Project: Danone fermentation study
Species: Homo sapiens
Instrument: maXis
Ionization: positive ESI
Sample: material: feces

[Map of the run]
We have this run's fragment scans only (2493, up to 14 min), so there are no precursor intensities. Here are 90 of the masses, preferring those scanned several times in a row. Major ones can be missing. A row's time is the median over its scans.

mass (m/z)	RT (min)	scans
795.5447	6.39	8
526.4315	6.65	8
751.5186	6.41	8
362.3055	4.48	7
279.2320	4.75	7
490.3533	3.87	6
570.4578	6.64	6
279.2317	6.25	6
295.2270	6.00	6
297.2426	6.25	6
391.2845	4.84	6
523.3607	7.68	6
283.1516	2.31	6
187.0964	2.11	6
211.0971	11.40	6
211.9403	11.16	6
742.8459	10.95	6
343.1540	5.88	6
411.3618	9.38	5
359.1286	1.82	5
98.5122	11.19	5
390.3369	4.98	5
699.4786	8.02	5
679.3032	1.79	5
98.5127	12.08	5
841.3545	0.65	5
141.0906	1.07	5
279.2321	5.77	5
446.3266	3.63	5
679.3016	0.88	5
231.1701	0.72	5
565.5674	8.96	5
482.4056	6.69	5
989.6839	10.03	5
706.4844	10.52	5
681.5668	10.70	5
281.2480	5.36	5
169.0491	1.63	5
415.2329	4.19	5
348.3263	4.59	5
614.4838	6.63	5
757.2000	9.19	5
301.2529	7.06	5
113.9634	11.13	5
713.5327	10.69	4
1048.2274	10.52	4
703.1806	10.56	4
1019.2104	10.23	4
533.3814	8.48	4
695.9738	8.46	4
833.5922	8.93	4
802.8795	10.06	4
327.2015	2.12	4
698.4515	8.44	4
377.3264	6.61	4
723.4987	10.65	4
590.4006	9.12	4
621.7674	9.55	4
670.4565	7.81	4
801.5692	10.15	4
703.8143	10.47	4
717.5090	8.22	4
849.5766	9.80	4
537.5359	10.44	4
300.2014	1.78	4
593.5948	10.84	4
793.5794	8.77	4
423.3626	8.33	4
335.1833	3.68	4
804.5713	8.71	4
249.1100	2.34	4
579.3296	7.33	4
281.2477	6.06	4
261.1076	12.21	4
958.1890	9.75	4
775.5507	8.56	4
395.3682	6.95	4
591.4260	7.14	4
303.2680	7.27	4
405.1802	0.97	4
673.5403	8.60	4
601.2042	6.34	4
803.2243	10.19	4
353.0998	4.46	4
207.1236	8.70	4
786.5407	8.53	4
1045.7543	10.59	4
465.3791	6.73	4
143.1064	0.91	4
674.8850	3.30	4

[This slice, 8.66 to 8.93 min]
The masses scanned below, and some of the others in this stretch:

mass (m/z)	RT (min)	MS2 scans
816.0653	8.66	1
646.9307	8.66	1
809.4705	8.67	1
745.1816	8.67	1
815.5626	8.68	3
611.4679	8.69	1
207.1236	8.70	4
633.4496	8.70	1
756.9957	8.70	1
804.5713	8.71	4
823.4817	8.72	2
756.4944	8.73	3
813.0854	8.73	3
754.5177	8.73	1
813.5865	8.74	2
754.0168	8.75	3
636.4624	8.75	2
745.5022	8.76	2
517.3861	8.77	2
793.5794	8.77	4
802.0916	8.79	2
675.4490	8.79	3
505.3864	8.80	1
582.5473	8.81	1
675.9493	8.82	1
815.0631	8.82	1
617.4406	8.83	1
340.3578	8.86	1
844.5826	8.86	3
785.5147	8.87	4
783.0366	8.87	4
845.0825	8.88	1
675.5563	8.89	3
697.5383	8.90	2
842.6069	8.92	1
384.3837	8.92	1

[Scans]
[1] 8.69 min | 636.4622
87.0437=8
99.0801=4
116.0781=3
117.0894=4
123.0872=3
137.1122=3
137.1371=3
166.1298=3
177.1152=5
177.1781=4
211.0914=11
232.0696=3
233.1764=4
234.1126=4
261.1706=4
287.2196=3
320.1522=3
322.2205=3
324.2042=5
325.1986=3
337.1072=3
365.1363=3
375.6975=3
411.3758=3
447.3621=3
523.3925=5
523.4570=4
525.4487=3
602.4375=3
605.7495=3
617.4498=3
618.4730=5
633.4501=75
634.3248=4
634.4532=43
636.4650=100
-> Small ions: 99.0801 C6H11O+, 87.0437 C4H7O2+. Formula: undetermined. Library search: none.

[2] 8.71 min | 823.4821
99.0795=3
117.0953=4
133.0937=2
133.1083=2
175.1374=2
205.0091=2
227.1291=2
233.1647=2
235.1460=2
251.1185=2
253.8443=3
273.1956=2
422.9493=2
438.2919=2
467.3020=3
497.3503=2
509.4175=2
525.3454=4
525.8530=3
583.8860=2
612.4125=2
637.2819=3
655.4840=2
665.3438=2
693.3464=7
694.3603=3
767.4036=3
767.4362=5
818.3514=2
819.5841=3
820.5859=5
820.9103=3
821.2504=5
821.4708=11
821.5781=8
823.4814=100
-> Tentative composition C42H72NaO14+. A better scan would help confirm this.

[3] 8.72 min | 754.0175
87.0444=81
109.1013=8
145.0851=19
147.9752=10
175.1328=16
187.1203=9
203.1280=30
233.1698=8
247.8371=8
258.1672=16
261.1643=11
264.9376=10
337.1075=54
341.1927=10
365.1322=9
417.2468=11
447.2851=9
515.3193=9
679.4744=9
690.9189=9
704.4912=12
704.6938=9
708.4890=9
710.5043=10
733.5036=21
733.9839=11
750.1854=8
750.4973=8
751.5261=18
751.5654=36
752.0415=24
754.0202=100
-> Small ions: 109.1013 C8H13+, 87.0444 C4H7O2+. Formula: undetermined. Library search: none.

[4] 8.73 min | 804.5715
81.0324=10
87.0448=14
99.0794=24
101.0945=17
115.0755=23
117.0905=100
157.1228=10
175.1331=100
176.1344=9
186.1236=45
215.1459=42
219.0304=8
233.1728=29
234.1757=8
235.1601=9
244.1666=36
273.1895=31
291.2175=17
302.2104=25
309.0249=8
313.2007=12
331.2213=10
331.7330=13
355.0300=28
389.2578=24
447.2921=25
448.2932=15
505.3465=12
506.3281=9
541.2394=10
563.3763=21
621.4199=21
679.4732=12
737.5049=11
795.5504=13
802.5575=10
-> Small ions: 117.0905 C6H13O2+, 115.0755 C6H11O2+. Formula: undetermined. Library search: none.

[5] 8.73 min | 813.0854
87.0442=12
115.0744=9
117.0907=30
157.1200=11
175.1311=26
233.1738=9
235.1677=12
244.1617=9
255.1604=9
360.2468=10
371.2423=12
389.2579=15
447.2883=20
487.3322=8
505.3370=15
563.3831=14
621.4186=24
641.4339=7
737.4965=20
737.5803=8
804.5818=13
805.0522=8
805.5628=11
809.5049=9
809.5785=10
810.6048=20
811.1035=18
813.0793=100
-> Small ions: 117.0907 C6H13O2+, 87.0442 C4H7O2+. Formula: undetermined. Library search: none.

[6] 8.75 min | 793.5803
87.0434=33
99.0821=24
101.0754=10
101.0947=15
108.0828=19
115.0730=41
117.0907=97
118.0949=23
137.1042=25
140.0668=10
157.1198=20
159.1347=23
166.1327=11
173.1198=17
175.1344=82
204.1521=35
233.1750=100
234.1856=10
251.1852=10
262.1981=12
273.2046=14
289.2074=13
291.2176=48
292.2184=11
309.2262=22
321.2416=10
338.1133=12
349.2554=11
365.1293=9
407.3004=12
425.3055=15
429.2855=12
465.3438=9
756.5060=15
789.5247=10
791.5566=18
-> Small ions: 117.0907 C6H13O2+, 87.0434 C4H7O2+. Formula: undetermined. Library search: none.

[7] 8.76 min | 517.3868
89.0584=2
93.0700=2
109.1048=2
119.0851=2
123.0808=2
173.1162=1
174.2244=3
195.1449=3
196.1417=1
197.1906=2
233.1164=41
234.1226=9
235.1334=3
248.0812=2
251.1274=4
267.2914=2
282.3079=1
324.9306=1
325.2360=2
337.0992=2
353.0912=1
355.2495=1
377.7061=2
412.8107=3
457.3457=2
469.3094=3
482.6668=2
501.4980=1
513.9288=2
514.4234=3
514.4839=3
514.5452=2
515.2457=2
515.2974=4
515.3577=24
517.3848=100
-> Likely formula C30H54O5 ([M+Na]+, ion C30H54NaO5+). A better scan would help confirm this. (p = 0.81).
Annotated peaks:
  517.3848 precursor
  325.2360 C19H33O4+
  251.1274 C14H19O4+
  235.1334 C14H19O3+
  233.1164 C14H17O3+
  197.1906 C13H25O+
  123.0808 C8H11O+
  119.0851 C9H11+
  93.0700 C7H9+

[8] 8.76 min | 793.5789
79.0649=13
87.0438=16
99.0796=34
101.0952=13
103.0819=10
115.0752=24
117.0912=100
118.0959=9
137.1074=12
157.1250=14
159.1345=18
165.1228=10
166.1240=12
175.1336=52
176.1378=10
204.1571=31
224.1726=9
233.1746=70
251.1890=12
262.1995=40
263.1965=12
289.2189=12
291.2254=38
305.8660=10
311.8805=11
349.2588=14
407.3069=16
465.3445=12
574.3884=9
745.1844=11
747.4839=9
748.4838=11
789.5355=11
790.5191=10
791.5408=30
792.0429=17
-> Small ions: 165.1228 C6H17N2O3+, 137.1074 C8H13N2+, 117.0912 C6H13O2+, 115.0752 C6H11O2+, 87.0438 C4H7O2+. Formula: undetermined. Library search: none.

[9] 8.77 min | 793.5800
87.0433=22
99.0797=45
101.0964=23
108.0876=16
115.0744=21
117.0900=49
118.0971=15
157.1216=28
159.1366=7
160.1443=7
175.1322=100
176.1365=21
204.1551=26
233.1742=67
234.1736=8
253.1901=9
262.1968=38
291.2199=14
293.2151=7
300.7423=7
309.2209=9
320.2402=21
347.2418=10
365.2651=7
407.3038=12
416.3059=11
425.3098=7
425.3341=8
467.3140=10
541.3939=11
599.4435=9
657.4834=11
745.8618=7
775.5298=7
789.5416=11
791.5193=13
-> Small ions: 160.1443 C7H18N3O+, 157.1216 C9H17O2+, 118.0971 C4H12N3O+, 101.0964 C6H13O+. Formula: undetermined. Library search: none.

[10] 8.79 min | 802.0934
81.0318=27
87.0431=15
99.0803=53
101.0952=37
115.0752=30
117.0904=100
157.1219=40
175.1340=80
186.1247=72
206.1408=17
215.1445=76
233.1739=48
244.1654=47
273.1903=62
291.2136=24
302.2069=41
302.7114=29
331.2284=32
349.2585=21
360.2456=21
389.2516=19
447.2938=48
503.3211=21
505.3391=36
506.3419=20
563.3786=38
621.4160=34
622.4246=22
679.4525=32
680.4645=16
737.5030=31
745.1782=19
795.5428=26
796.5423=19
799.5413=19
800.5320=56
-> Small ions: 157.1219 C9H17O2+, 117.0904 C6H13O2+, 115.0752 C6H11O2+, 99.0803 C6H11O+. Formula: undetermined. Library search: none.

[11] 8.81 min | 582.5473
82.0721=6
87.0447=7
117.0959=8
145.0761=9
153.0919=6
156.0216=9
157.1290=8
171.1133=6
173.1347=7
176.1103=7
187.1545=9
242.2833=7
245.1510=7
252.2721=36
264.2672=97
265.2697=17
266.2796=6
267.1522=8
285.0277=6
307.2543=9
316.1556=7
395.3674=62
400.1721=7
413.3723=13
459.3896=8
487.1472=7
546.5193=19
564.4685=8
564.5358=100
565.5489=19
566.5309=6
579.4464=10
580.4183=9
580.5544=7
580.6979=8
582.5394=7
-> Tentatively the lipid Cer 36:1;O3 (C36H71NO4, [M+H]+). A better scan would help confirm this. (p = 0.68).
Annotated peaks:
  582.5394 precursor
  564.5358 C36H70NO3+
  264.2672 C18H34N+
  242.2833 C16H36N+
  87.0447 C4H7O2+

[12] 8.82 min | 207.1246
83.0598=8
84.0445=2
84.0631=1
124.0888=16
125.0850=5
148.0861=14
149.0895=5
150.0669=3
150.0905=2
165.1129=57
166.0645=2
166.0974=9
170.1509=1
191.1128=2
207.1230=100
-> Likely formula C10H14N4O ([M+H]+, ion C10H15N4O+). (p = 0.80).
Annotated peaks:
  207.1230 precursor
  166.0974 C8H12N3O+
  165.1129 C8H13N4+
  148.0861 C8H10N3+
  83.0598 C4H7N2+

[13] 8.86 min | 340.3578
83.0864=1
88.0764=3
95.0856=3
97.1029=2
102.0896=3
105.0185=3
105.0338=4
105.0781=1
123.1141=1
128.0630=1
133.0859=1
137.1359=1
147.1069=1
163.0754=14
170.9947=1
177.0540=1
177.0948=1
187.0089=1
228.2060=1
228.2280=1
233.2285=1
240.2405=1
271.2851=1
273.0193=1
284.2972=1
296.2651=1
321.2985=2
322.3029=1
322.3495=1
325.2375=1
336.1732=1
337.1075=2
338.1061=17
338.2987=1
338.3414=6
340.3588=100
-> Small ions: 133.0859 C6H13O3+, 105.0185 C3H5O4+, 95.0856 C7H11+. Formula: undetermined. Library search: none.

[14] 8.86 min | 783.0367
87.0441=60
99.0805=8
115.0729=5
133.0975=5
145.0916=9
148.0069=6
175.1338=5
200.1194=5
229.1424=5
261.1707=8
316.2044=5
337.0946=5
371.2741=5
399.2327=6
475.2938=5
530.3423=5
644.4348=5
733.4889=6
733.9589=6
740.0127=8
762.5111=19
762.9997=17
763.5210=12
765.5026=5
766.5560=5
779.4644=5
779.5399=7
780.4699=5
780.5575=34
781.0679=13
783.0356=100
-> Small ions: 99.0805 C6H11O+, 87.0441 C4H7O2+. Formula: undetermined. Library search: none.

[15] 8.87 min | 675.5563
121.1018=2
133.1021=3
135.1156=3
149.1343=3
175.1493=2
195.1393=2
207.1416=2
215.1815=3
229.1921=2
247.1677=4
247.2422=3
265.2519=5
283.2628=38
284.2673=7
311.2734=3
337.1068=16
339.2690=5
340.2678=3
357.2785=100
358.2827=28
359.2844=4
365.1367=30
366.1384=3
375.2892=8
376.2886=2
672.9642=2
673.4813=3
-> Tentative composition C42H75O6+. (p = 0.68).
Annotated peaks:
  375.2892 C24H39O3+
  357.2785 C24H37O2+
  283.2628 C18H35O2+
  265.2519 C18H33O+
Candidates for C42H74O6 [M+H]+, with the chance of each:
  0.07 CCCCCCC(O)CCCCCCCCCCC(=O)OC1CCC2(C)C(CCC3C2CC(O)C2(C)C(C(C)CCC(=O)O)CCC32)C1 (in silico)
  0.04 CCCCCCC(O)CCCCCCCCCCC(=O)OC1CCC2(C)C(C1)CC(O)C1C2CCC2(C)C(C(C)CCC(=O)O)CCC12 (in silico)
  0.89 other

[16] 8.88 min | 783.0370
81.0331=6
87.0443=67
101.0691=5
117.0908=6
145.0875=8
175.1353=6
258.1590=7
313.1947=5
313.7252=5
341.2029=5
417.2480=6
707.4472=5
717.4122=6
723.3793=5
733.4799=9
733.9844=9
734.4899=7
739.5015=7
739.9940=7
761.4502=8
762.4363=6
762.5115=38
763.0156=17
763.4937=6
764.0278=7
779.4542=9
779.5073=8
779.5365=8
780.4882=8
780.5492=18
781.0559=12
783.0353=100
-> Small ions: 117.0908 C6H13O2+, 87.0443 C4H7O2+, 81.0331 C5H5O+. Formula: undetermined. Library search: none.

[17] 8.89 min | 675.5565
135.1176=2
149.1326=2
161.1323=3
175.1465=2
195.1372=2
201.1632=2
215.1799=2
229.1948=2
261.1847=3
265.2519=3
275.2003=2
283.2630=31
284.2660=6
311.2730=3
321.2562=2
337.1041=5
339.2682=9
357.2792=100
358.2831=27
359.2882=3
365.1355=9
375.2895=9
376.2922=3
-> Likely formula C42H74O6 ([M+H]+, ion C42H75O6+). (p = 0.89).
Annotated peaks:
  375.2895 C24H39O3+
  357.2792 C24H37O2+
  339.2682 C24H35O+
  283.2630 C18H35O2+
Candidates for C42H74O6 [M+H]+, with the chance of each:
  0.08 CCCCCCC(O)CCCCCCCCCCC(=O)OC1CCC2(C)C(CCC3C2CC(O)C2(C)C(C(C)CCC(=O)O)CCC32)C1 (in silico)
  0.06 CCCCCCC(O)CCCCCCCCCCC(=O)OC1CCC2(C)C(C1)CC(O)C1C2CCC2(C)C(C(C)CCC(=O)O)CCC12 (in silico)
  0.86 other

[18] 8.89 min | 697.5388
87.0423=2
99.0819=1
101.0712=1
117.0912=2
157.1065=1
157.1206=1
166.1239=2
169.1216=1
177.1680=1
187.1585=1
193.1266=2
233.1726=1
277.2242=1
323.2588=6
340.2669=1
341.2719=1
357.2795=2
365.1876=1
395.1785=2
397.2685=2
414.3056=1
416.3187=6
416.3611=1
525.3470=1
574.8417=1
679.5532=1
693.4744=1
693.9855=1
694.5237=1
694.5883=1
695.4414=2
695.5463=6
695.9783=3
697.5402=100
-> Appears at about the same time as scan 17, and together they fit one molecule, C42H74O6, as [M+H]+ there and [M+Na]+ here. That would make the ion C42H74NaO6+.

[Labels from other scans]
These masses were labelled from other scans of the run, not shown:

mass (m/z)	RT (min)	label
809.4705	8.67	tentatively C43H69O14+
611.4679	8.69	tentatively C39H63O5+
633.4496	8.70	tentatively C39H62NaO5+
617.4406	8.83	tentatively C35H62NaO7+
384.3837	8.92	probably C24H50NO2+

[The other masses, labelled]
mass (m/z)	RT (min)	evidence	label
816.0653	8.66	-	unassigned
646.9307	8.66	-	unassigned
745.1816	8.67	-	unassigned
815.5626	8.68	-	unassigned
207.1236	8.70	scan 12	probably C10H14N4O [M+H]+
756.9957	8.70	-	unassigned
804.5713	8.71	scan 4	unassigned
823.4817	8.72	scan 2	tentatively C42H72NaO14+
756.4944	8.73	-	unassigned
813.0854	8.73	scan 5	unassigned
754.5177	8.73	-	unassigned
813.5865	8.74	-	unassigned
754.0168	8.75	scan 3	unassigned
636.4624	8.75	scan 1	unassigned
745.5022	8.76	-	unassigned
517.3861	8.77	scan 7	probably C30H54O5 [M+Na]+
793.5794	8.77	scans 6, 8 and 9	unassigned
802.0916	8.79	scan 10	unassigned
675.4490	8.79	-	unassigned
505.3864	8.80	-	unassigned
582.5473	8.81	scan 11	tentatively Cer 36:1;O3, C36H71NO4 [M+H]+
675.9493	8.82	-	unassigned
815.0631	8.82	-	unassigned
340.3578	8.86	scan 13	unassigned
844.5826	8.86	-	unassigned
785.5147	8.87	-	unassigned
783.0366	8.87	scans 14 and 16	unassigned
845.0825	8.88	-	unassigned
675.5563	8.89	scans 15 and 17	probably C42H74O6 [M+H]+
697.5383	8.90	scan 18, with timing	probably [M+Na]+ of the molecule that gives 675.5563 (C42H74O6)
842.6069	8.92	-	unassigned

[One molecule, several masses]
- At 8.89 min, 2 masses probably come from one molecule, C42H74O6: 675.5563 [M+H]+ and 697.5383 [M+Na]+.